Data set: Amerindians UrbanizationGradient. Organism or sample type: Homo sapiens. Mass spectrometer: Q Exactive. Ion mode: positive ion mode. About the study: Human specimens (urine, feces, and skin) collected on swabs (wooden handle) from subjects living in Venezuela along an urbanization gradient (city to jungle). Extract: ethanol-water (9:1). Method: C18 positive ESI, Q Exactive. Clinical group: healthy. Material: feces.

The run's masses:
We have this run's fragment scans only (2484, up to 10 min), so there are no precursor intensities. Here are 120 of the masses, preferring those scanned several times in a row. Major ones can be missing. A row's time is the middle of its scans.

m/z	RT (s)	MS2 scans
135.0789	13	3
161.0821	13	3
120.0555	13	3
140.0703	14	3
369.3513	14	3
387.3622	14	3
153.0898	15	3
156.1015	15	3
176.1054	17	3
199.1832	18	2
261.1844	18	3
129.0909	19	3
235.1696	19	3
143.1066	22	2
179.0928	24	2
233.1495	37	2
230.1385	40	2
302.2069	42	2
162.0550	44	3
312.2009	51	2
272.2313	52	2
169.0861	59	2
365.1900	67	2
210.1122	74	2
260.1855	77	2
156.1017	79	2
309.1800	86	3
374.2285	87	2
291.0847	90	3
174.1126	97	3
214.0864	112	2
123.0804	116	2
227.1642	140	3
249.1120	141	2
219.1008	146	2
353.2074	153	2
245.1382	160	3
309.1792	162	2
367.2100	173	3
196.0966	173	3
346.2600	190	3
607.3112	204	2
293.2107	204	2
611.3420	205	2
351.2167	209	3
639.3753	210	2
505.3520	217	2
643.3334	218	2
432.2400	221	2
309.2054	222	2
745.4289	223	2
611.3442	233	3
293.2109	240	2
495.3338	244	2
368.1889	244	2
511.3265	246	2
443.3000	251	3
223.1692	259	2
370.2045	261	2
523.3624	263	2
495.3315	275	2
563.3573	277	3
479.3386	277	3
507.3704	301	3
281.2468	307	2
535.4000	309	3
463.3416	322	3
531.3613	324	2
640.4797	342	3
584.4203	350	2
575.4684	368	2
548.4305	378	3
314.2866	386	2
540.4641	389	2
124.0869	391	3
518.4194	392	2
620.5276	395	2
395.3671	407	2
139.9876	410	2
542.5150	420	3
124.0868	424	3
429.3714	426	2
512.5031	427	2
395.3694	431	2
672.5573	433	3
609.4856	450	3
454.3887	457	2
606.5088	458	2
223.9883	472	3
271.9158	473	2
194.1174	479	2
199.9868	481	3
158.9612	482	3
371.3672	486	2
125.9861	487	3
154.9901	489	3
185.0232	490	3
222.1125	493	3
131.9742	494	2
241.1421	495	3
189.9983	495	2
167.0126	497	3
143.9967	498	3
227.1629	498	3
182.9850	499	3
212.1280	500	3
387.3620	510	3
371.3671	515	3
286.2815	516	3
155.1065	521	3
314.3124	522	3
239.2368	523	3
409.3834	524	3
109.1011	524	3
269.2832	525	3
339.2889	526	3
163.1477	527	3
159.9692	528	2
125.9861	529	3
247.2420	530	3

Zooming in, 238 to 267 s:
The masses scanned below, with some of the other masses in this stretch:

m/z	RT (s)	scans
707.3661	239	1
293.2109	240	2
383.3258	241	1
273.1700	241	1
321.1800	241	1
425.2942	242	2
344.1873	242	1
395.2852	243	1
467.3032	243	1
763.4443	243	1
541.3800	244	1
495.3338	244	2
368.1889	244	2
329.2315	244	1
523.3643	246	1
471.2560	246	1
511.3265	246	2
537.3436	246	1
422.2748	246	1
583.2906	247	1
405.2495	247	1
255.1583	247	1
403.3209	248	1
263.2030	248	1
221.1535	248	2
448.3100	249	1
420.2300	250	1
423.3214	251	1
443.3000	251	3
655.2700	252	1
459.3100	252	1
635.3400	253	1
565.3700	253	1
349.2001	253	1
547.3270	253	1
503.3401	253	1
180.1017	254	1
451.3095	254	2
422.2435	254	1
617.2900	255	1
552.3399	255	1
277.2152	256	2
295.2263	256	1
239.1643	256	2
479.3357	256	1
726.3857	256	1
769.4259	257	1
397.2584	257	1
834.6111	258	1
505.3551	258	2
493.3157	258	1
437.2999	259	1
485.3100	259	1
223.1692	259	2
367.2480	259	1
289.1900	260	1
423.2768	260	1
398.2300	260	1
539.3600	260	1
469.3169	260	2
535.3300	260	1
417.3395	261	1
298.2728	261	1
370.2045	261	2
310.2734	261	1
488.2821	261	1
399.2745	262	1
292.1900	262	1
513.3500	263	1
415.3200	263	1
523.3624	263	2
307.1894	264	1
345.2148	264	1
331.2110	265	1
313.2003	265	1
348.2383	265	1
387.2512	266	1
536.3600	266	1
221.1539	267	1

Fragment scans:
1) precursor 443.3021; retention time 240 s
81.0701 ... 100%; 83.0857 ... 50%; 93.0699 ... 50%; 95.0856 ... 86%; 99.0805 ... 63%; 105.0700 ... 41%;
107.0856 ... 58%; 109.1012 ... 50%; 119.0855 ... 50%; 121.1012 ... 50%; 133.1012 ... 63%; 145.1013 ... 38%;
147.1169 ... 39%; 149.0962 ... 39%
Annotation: Fragments with one fitting formula: 147.1169 C11H15+, 145.1013 C11H13+, 119.0855 C9H11+, 109.1012 C8H13+, 107.0856 C8H11+, 105.0700 C8H9+, 95.0856 C7H11+, 93.0699 C7H9+, 83.0857 C6H11+, 81.0701 C6H9+.

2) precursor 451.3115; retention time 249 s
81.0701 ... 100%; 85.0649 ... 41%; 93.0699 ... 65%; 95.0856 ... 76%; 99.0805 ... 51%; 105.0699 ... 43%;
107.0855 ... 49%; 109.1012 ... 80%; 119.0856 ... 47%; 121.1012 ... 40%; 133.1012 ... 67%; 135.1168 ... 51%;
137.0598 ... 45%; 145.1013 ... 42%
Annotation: Best ion formula, uncertain: C23H44N2NaO5+. Another ion of the same compound would help confirm this. Confidence 0.53.
Peaks:
- 145.1013 C11H13+
- 137.0598 C8H9O2+
- 119.0856 C9H11+
- 109.1012 C8H13+
- 107.0855 C8H11+
- 105.0699 C8H9+
- 99.0805 C6H11O+
- 95.0856 C7H11+
- 93.0699 C7H9+
- 85.0649 C5H9O+
- 81.0701 C6H9+

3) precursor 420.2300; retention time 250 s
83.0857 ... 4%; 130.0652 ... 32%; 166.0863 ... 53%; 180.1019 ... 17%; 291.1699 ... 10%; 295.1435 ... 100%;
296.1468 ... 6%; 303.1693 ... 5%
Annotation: Best ion formula, uncertain: C25H30N3O3+. Confidence 0.61.
Peaks:
- 303.1693 C17H23N2O3+
- 295.1435 C18H19N2O2+
- 291.1699 C16H23N2O3+
- 180.1019 C10H14NO2+
- 166.0863 C9H12NO2+
- 130.0652 C9H8N+
- 83.0857 C6H11+

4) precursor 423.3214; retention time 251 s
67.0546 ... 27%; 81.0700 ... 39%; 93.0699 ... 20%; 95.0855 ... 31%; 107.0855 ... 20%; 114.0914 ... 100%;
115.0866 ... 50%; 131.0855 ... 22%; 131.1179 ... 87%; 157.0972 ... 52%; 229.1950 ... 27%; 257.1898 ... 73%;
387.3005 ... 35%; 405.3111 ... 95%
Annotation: Ion C24H43N2O4+, likely [M+H]+ of C24H42N2O4; structure open. Confidence 0.88.
Peaks:
- 405.3111 C24H41N2O3+
- 387.3005 C24H39N2O2+
- 229.1950 C17H25+
- 157.0972 C7H13N2O2+
- 131.1179 C6H15N2O+
- 131.0855 C10H11+
- 115.0866 C5H11N2O+
- 114.0914 C6H12NO+
- 107.0855 C8H11+
- 95.0855 C7H11+
- 93.0699 C7H9+
- 81.0700 C6H9+
- 67.0546 C5H7+

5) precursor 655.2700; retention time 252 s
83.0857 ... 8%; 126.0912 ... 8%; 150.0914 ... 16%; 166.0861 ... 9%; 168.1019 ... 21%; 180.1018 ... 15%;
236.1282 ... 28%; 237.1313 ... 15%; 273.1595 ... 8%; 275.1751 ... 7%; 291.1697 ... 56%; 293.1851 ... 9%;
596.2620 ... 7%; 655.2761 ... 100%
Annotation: Fragments with one fitting formula: 83.0857 C6H11+.

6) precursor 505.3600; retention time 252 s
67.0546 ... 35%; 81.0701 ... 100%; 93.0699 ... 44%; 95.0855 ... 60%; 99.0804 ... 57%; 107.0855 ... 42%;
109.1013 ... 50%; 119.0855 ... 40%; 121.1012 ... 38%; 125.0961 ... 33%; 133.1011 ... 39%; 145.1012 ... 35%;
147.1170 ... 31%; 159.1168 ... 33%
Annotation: Fragments with one fitting formula: 159.1168 C12H15+, 147.1170 C11H15+, 145.1012 C11H13+, 119.0855 C9H11+, 109.1013 C8H13+, 107.0855 C8H11+, 95.0855 C7H11+, 93.0699 C7H9+, 81.0701 C6H9+, 67.0546 C5H7+.

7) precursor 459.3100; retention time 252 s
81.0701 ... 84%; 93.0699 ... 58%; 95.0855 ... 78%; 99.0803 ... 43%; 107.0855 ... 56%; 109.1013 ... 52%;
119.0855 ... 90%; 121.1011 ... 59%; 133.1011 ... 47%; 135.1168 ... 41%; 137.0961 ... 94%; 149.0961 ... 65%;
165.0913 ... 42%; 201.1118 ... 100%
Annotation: Best ion formula, uncertain: C28H43O5+. Confidence 0.57.
Peaks:
- 201.1118 C10H17O4+
- 165.0913 C10H13O2+
- 149.0961 C10H13O+
- 137.0961 C9H13O+
- 119.0855 C9H11+
- 109.1013 C8H13+
- 107.0855 C8H11+
- 99.0803 C6H11O+
- 95.0855 C7H11+
- 93.0699 C7H9+
- 81.0701 C6H9+

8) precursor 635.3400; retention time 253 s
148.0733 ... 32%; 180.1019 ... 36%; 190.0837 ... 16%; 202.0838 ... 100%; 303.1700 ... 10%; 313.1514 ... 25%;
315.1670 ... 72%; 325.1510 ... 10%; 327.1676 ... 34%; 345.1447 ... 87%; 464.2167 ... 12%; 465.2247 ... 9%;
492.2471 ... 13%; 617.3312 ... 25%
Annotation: Best ion formula, uncertain: C33H48N4NaO7+. Confidence 0.69.
Peaks:
- 617.3312 C33H46N4NaO6+
- 180.1019 C10H14NO2+
- 148.0733 C7H11NNaO+

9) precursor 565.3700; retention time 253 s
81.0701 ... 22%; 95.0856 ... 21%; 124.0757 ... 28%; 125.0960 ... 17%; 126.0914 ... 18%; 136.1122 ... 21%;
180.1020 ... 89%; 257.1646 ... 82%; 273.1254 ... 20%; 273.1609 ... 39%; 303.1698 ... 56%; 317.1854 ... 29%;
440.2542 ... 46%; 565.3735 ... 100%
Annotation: Fragments with one fitting formula: 136.1122 C9H14N+, 95.0856 C7H11+, 81.0701 C6H9+. Ranked ion formulas (unconfirmed): C27H53N2O10+ 0.14.

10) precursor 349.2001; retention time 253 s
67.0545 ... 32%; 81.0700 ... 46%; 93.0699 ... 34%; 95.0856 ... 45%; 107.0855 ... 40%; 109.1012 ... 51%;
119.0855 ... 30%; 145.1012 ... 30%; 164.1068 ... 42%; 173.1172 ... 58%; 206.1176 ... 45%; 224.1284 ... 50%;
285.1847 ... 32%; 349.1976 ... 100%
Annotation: Ion C18H30NaO5+, likely [M+Na]+ of C18H30O5; structure open. Confidence 0.72.
Peaks:
- 349.1976 precursor
- 285.1847 C17H26NaO2+
- 173.1172 C9H17O3+
- 145.1012 C11H13+
- 119.0855 C9H11+
- 109.1012 C8H13+
- 107.0855 C8H11+
- 95.0856 C7H11+
- 93.0699 C7H9+
- 81.0700 C6H9+
- 67.0545 C5H7+

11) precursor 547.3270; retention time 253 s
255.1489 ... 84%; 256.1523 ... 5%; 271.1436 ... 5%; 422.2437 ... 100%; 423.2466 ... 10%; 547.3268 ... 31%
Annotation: Ion C32H43N4O4+, likely [M+H]+ of C32H42N4O4; structure open. Confidence 0.80.
Peaks:
- 547.3268 precursor
- 422.2437 C25H32N3O3+
- 271.1436 C16H19N2O2+
- 255.1489 C16H19N2O+

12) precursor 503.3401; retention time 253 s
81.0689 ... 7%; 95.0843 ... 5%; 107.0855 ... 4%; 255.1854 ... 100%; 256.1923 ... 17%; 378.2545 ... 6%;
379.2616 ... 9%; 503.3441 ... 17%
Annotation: Best ion formula, uncertain: C30H47O6+. This scan alone may not settle the call. Much of the strong signal is not assigned to this ion.

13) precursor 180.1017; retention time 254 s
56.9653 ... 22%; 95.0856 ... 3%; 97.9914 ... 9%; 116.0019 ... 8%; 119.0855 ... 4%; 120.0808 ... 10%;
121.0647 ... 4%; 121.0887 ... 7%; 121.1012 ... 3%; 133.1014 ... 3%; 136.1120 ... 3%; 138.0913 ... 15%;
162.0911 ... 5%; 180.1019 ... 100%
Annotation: The ion is C10H14NO2+. Confidence 0.99.
Peaks:
- 180.1019 precursor
- 162.0911 C10H12NO+
- 138.0913 C8H12NO+
- 136.1120 C9H14N+
- 121.0647 C8H9O+
- 120.0808 C8H10N+
- 119.0855 C9H11+
- 95.0856 C7H11+

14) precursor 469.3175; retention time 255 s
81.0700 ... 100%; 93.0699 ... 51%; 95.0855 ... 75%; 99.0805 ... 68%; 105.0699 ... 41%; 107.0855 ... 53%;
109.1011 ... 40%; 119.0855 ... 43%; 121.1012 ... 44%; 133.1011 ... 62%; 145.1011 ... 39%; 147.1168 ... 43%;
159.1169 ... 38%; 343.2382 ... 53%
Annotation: Best ion formula, uncertain: C26H45O7+. Another ion of the same compound would help confirm this. Confidence 0.77.
Peaks:
- 159.1169 C12H15+
- 147.1168 C11H15+
- 145.1011 C11H13+
- 119.0855 C9H11+
- 109.1011 C8H13+
- 107.0855 C8H11+
- 105.0699 C8H9+
- 99.0805 C6H11O+
- 95.0855 C7H11+
- 93.0699 C7H9+
- 81.0700 C6H9+

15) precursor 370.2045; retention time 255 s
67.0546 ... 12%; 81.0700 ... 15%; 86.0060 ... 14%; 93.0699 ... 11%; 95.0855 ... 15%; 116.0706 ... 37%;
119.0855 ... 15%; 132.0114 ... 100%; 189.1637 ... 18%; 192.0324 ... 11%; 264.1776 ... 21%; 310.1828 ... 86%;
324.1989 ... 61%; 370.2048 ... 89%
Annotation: Ion C19H32NO4S+, likely [M+H]+ of C19H31NO4S; structure open. Confidence 0.88.
Peaks:
- 370.2048 precursor
- 324.1989 C18H30NO2S+
- 310.1828 C17H28NO2S+
- 264.1776 C16H26NS+
- 192.0324 C6H10NO4S+
- 189.1637 C14H21+
- 132.0114 C4H6NO2S+
- 119.0855 C9H11+
- 116.0706 C5H10NO2+
- 95.0855 C7H11+
- 93.0699 C7H9+
- 86.0060 C3H4NS+
- 81.0700 C6H9+
- 67.0546 C5H7+

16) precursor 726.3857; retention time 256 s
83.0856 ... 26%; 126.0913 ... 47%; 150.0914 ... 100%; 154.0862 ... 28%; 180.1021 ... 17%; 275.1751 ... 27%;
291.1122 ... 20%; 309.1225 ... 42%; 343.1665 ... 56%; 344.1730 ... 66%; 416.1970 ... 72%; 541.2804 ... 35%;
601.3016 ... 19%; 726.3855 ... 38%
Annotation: Best ion formula, uncertain: C41H52N5O7+. Confidence 0.54.
Peaks:
- 726.3855 precursor
- 541.2804 C32H37N4O4+
- 416.1970 C25H26N3O3+
- 343.1665 C19H23N2O4+
- 309.1225 C18H17N2O3+
- 291.1122 C18H15N2O2+
- 275.1751 C16H23N2O2+
- 180.1021 C10H14NO2+
- 154.0862 C8H12NO2+
- 150.0914 C9H12NO+
- 126.0913 C7H12NO+
- 83.0856 C6H11+

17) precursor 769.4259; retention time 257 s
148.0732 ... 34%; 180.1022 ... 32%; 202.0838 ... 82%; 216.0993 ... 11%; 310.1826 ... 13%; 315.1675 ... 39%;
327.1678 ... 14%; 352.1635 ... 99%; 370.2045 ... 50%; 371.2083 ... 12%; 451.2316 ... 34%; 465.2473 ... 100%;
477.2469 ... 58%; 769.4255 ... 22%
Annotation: Unassigned.

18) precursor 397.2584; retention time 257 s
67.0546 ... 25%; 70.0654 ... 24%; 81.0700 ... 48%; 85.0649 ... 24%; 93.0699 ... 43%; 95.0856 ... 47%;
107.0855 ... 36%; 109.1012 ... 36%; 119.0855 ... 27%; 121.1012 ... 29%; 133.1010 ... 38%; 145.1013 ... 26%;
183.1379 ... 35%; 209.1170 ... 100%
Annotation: Fragments with one fitting formula: 145.1013 C11H13+, 119.0855 C9H11+, 109.1012 C8H13+, 107.0855 C8H11+, 95.0856 C7H11+, 93.0699 C7H9+, 81.0700 C6H9+, 70.0654 C4H8N+, 67.0546 C5H7+. Ranked ion formulas (unconfirmed): C23H33N4O2+ 0.18.

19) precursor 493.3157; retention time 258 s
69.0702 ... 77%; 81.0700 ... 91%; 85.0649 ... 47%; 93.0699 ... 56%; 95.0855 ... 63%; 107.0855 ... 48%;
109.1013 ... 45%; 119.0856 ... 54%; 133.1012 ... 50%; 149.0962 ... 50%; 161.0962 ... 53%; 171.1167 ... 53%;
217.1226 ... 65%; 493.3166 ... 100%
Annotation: Ion C28H45O7+, likely [M+H]+ of C28H44O7; structure open. Confidence 0.71.
Peaks:
- 493.3166 precursor
- 217.1226 C14H17O2+
- 171.1167 C13H15+
- 161.0962 C11H13O+
- 149.0962 C10H13O+
- 119.0856 C9H11+
- 109.1013 C8H13+
- 107.0855 C8H11+
- 95.0855 C7H11+
- 93.0699 C7H9+
- 85.0649 C5H9O+
- 81.0700 C6H9+
- 69.0702 C5H9+

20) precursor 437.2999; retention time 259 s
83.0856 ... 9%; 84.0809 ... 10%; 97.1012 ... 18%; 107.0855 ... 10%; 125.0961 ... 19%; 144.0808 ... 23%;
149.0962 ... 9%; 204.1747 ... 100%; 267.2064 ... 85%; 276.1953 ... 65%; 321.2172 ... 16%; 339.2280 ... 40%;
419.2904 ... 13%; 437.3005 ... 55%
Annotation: Best ion formula, uncertain: C24H41N2O5+. Confidence 0.64.
Peaks:
- 437.3005 precursor
- 419.2904 C24H39N2O4+
- 339.2280 C18H31N2O4+
- 321.2172 C18H29N2O3+
- 276.1953 C17H26NO2+
- 267.2064 C15H27N2O2+
- 204.1747 C14H22N+
- 149.0962 C10H13O+
- 144.0808 C10H10N+
- 125.0961 C8H13O+
- 107.0855 C8H11+
- 97.1012 C7H13+
- 84.0809 C5H10N+
- 83.0856 C6H11+

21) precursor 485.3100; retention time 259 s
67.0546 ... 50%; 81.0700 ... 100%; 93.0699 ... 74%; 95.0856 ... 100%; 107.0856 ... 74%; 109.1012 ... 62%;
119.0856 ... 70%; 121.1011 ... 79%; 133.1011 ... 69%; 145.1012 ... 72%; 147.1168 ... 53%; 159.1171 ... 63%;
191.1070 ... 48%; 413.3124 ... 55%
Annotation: Ion C26H45O8+, likely [M+H]+ of C26H44O8; structure open. Confidence 0.86.
Peaks:
- 191.1070 C12H15O2+
- 159.1171 C12H15+
- 147.1168 C11H15+
- 145.1012 C11H13+
- 119.0856 C9H11+
- 109.1012 C8H13+
- 107.0856 C8H11+
- 95.0856 C7H11+
- 93.0699 C7H9+
- 81.0700 C6H9+
- 67.0546 C5H7+

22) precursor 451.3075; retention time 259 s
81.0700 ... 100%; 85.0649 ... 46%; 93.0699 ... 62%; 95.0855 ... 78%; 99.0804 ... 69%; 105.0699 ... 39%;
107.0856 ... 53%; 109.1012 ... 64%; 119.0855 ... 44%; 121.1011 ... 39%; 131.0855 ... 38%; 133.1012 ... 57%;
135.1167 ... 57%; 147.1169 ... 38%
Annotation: Ion C26H43O6+, likely [M+H]+ of C26H42O6; structure open. Confidence 0.71.
Peaks:
- 147.1169 C11H15+
- 131.0855 C10H11+
- 119.0855 C9H11+
- 109.1012 C8H13+
- 107.0856 C8H11+
- 105.0699 C8H9+
- 99.0804 C6H11O+
- 95.0855 C7H11+
- 93.0699 C7H9+
- 85.0649 C5H9O+
- 81.0700 C6H9+

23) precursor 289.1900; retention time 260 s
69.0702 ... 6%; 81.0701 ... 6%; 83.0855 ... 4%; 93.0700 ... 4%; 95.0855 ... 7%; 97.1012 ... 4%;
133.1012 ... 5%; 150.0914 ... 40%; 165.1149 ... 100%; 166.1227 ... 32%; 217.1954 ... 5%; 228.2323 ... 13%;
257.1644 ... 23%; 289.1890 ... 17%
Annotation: Best ion formula, uncertain: C17H25N2O2+. Confidence 0.55.
Peaks:
- 289.1890 precursor
- 257.1644 C16H21N2O+
- 217.1954 C16H25+
- 166.1227 C10H16NO+
- 165.1149 C10H15NO+•
- 150.0914 C9H12NO+
- 97.1012 C7H13+
- 95.0855 C7H11+
- 93.0700 C7H9+
- 83.0855 C6H11+
- 81.0701 C6H9+
- 69.0702 C5H9+

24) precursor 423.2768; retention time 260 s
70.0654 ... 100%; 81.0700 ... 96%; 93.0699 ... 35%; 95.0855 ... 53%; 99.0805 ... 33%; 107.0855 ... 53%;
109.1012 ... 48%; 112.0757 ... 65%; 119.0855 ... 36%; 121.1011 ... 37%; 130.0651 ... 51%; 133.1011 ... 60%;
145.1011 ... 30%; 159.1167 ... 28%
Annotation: Fragments with one fitting formula: 159.1167 C12H15+, 145.1011 C11H13+, 130.0651 C9H8N+, 119.0855 C9H11+, 109.1012 C8H13+, 107.0855 C8H11+, 95.0855 C7H11+, 93.0699 C7H9+, 81.0700 C6H9+, 70.0654 C4H8N+.

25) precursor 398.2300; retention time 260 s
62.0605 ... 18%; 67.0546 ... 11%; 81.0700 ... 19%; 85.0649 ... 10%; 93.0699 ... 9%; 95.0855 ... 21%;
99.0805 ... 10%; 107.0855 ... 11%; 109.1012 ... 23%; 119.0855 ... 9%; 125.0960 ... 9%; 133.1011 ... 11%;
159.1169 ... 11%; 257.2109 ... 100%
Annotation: [M+H]+ of LPE 12:0, C17H36NO7P (rule-based lipid annotation). Branching and the place of the chain on the backbone are not determined.
Peaks:
- 257.2109 C15H29O3+
- 159.1169 C12H15+
- 125.0960 C8H13O+
- 119.0855 C9H11+
- 109.1012 C8H13+
- 107.0855 C8H11+
- 99.0805 C6H11O+
- 95.0855 C7H11+
- 93.0699 C7H9+
- 85.0649 C5H9O+
- 81.0700 C6H9+
- 67.0546 C5H7+
- 62.0605 C2H8NO+

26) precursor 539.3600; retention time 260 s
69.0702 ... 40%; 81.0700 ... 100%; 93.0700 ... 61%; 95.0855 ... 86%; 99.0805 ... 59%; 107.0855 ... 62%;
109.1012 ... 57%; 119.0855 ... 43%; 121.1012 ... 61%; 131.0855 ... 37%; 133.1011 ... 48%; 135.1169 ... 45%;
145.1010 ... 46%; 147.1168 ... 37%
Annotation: Best ion formula, uncertain: C30H51O8+. This scan alone may not settle the call. Confidence 0.80.
Peaks:
- 147.1168 C11H15+
- 145.1010 C11H13+
- 131.0855 C10H11+
- 119.0855 C9H11+
- 109.1012 C8H13+
- 107.0855 C8H11+
- 99.0805 C6H11O+
- 95.0855 C7H11+
- 93.0700 C7H9+
- 81.0700 C6H9+
- 69.0702 C5H9+

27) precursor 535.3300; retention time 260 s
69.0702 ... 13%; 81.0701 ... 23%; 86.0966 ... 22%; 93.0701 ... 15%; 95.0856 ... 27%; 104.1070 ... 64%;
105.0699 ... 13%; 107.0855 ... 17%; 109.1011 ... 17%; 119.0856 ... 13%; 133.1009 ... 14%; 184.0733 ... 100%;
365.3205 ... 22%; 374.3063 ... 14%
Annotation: Fragments with one fitting formula: 119.0856 C9H11+, 109.1011 C8H13+, 107.0855 C8H11+, 105.0699 C8H9+, 104.1070 C5H14NO+, 95.0856 C7H11+, 93.0701 C7H9+, 86.0966 C5H12N+, 81.0701 C6H9+, 69.0702 C5H9+.

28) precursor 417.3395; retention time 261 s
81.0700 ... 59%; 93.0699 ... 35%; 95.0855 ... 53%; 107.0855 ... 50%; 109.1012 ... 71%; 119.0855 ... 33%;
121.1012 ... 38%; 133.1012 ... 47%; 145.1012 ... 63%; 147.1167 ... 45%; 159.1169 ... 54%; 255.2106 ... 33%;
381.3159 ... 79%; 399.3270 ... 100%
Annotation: Ion C27H45O3+, likely [M+H-2H2O]+ of C27H48O5; structure open. Confidence 0.87. Class: Steroids and steroid derivatives.
Peaks:
- 399.3270 C27H43O2+
- 381.3159 C27H41O+
- 255.2106 C19H27+
- 159.1169 C12H15+
- 147.1167 C11H15+
- 145.1012 C11H13+
- 119.0855 C9H11+
- 109.1012 C8H13+
- 107.0855 C8H11+
- 95.0855 C7H11+
- 93.0699 C7H9+
- 81.0700 C6H9+
Structure candidates for C27H48O5 [M+H-2H2O]+, most likely first:
- CC(CO)CC(O)CC(C)C1CCC2C3C(O)CC4CC(O)CCC4(C)C3CC(O)C12C: 6%
- Latimerol, CC(CCCC(CO)CO)C1CCC2C3C(O)CC4CC(O)CCC4(C)C3CC(O)C12C: 5%
- 5beta-Bufol, CC(CCCC(C)(O)CO)C1CCC2C3C(O)CC4CC(O)CCC4(C)C3CC(O)C12C: 4%
- other: 85%

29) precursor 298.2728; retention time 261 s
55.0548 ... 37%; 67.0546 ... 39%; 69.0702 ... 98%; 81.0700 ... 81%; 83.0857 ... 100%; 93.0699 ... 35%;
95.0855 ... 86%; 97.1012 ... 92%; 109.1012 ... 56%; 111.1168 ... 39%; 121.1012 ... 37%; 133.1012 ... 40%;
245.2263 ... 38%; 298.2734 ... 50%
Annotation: The ion is C18H36NO2+. Confidence 1.00.
Peaks:
- 298.2734 precursor
- 245.2263 C18H29+
- 111.1168 C8H15+
- 109.1012 C8H13+
- 97.1012 C7H13+
- 95.0855 C7H11+
- 93.0699 C7H9+
- 83.0857 C6H11+
- 81.0700 C6H9+
- 69.0702 C5H9+
- 67.0546 C5H7+
- 55.0548 C4H7+

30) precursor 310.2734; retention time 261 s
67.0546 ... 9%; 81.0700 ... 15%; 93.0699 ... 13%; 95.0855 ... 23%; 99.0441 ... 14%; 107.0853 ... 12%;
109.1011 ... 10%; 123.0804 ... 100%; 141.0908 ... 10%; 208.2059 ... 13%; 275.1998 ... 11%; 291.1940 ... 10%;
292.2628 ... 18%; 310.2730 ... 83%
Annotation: The ion is C19H36NO2+. Confidence 0.99.
Peaks:
- 310.2730 precursor
- 292.2628 C19H34NO+
- 208.2059 C14H26N+
- 141.0908 C8H13O2+
- 123.0804 C8H11O+
- 109.1011 C8H13+
- 107.0853 C8H11+
- 99.0441 C5H7O2+
- 95.0855 C7H11+
- 93.0699 C7H9+
- 81.0700 C6H9+
- 67.0546 C5H7+

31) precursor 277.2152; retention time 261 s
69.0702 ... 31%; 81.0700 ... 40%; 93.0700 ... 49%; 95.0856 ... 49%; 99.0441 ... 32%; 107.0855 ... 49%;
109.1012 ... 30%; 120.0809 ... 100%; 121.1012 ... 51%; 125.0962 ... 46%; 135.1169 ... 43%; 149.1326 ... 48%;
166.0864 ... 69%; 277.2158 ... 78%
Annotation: Fragments with one fitting formula: 149.1326 C11H17+, 109.1012 C8H13+, 107.0855 C8H11+, 95.0856 C7H11+, 93.0700 C7H9+, 81.0700 C6H9+, 69.0702 C5H9+.

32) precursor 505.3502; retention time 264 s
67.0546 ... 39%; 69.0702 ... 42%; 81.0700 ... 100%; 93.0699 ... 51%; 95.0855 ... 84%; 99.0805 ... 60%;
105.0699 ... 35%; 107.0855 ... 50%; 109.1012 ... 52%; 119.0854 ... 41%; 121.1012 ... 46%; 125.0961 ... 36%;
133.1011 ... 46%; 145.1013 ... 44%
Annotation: Fragments with one fitting formula: 145.1013 C11H13+, 119.0854 C9H11+, 109.1012 C8H13+, 107.0855 C8H11+, 105.0699 C8H9+, 95.0855 C7H11+, 93.0699 C7H9+, 81.0700 C6H9+, 69.0702 C5H9+, 67.0546 C5H7+.

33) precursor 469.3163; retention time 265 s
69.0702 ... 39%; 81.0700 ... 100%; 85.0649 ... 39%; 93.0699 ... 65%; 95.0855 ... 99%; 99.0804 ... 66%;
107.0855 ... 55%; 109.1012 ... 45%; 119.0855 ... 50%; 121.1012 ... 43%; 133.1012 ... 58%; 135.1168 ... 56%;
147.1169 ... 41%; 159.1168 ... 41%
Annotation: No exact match. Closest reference: Ecdysterone, CC(C)(O)CCC(O)C(C)(O)C1CCC2(O)C3=CC(=O)C4CC(O)C(O)CC4(C)C3CCC12C ([M+H]+ 481.3160), shifted by -12.0000 (-C). Formula C26H44O7, [M+H]+. The link is tentative.
Peaks:
- 159.1168 C12H15+
- 147.1169 C11H15+
- 119.0855 C9H11+
- 109.1012 C8H13+
- 107.0855 C8H11+
- 99.0804 C6H11O+
- 95.0855 C7H11+
- 93.0699 C7H9+
- 85.0649 C5H9O+
- 81.0700 C6H9+
- 69.0702 C5H9+

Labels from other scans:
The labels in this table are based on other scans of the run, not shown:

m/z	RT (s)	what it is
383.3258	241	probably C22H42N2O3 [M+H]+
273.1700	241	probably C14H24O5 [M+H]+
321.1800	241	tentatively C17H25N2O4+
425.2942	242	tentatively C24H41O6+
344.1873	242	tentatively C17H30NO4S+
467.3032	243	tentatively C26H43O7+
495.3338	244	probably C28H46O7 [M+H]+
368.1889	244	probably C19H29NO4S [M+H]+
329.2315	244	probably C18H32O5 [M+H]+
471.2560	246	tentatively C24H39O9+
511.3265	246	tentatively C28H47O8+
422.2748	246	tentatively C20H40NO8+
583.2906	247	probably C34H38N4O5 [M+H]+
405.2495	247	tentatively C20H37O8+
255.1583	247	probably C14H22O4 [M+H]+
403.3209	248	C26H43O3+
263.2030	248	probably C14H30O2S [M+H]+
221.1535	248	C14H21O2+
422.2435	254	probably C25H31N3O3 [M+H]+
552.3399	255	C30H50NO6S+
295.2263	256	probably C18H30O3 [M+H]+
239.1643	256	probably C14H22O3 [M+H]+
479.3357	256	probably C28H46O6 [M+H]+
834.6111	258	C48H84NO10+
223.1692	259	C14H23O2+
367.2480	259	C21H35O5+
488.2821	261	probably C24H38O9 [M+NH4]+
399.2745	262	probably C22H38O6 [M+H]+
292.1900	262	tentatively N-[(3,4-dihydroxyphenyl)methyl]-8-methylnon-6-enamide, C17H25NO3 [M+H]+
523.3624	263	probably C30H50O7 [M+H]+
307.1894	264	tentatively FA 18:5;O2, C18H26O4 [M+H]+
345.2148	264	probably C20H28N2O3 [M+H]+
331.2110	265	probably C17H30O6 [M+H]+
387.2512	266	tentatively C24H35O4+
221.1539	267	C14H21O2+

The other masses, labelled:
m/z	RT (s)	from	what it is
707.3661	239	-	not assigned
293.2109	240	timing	probably [M+H-2H2O]+ of the molecule that gives 329.2315 (C18H32O5)
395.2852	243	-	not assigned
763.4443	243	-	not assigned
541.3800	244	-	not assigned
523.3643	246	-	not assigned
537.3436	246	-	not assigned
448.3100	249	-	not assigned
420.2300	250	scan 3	tentatively C25H30N3O3+
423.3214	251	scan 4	probably C24H42N2O4 [M+H]+
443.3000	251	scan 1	not assigned
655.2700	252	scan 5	not assigned
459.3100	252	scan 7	tentatively C28H43O5+
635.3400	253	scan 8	tentatively C33H48N4NaO7+
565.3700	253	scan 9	not assigned
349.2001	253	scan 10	probably C18H30O5 [M+Na]+
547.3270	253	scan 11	probably C32H42N4O4 [M+H]+
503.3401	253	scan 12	tentatively C30H47O6+ (the spectrum may be mixed)
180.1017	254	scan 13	C10H14NO2+
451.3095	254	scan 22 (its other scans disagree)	probably C26H42O6 [M+H]+
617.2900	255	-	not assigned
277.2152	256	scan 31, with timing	probably [M+H-H2O]+ of the molecule that gives 295.2263 (C18H30O3)
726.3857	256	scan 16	tentatively C41H52N5O7+
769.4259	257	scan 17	not assigned
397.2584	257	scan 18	not assigned
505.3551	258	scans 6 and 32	not assigned
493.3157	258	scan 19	probably C28H44O7 [M+H]+
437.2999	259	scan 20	tentatively C24H41N2O5+
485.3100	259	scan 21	probably C26H44O8 [M+H]+
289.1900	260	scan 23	tentatively C17H25N2O2+
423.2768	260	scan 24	not assigned
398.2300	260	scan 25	LPE 12:0, C17H36NO7P [M+H]+
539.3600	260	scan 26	tentatively C30H51O8+
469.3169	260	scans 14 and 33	probably C26H44O7 [M+H]+
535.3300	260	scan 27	not assigned
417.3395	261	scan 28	probably C27H48O5 [M+H-2H2O]+
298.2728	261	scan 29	C18H36NO2+
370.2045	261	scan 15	probably C19H31NO4S [M+H]+
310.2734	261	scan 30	C19H36NO2+
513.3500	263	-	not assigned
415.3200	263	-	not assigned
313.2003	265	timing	probably [M+H-H2O]+ of the molecule that gives 331.2110 (C17H30O6)
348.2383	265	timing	probably [M+NH4]+ of the molecule that gives 331.2110 (C17H30O6)
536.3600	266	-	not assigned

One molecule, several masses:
- At 244 s, 2 masses probably come from one molecule, C18H32O5: 329.2315 [M+H]+ and 293.2109 [M+H-2H2O]+.
- At 256 s, 2 masses probably come from one molecule, C18H30O3: 295.2263 [M+H]+ and 277.2152 [M+H-H2O]+.
- At 265 s, 3 masses probably come from one molecule, C17H30O6: 331.2110 [M+H]+, 348.2383 [M+NH4]+ and 313.2003 [M+H-H2O]+.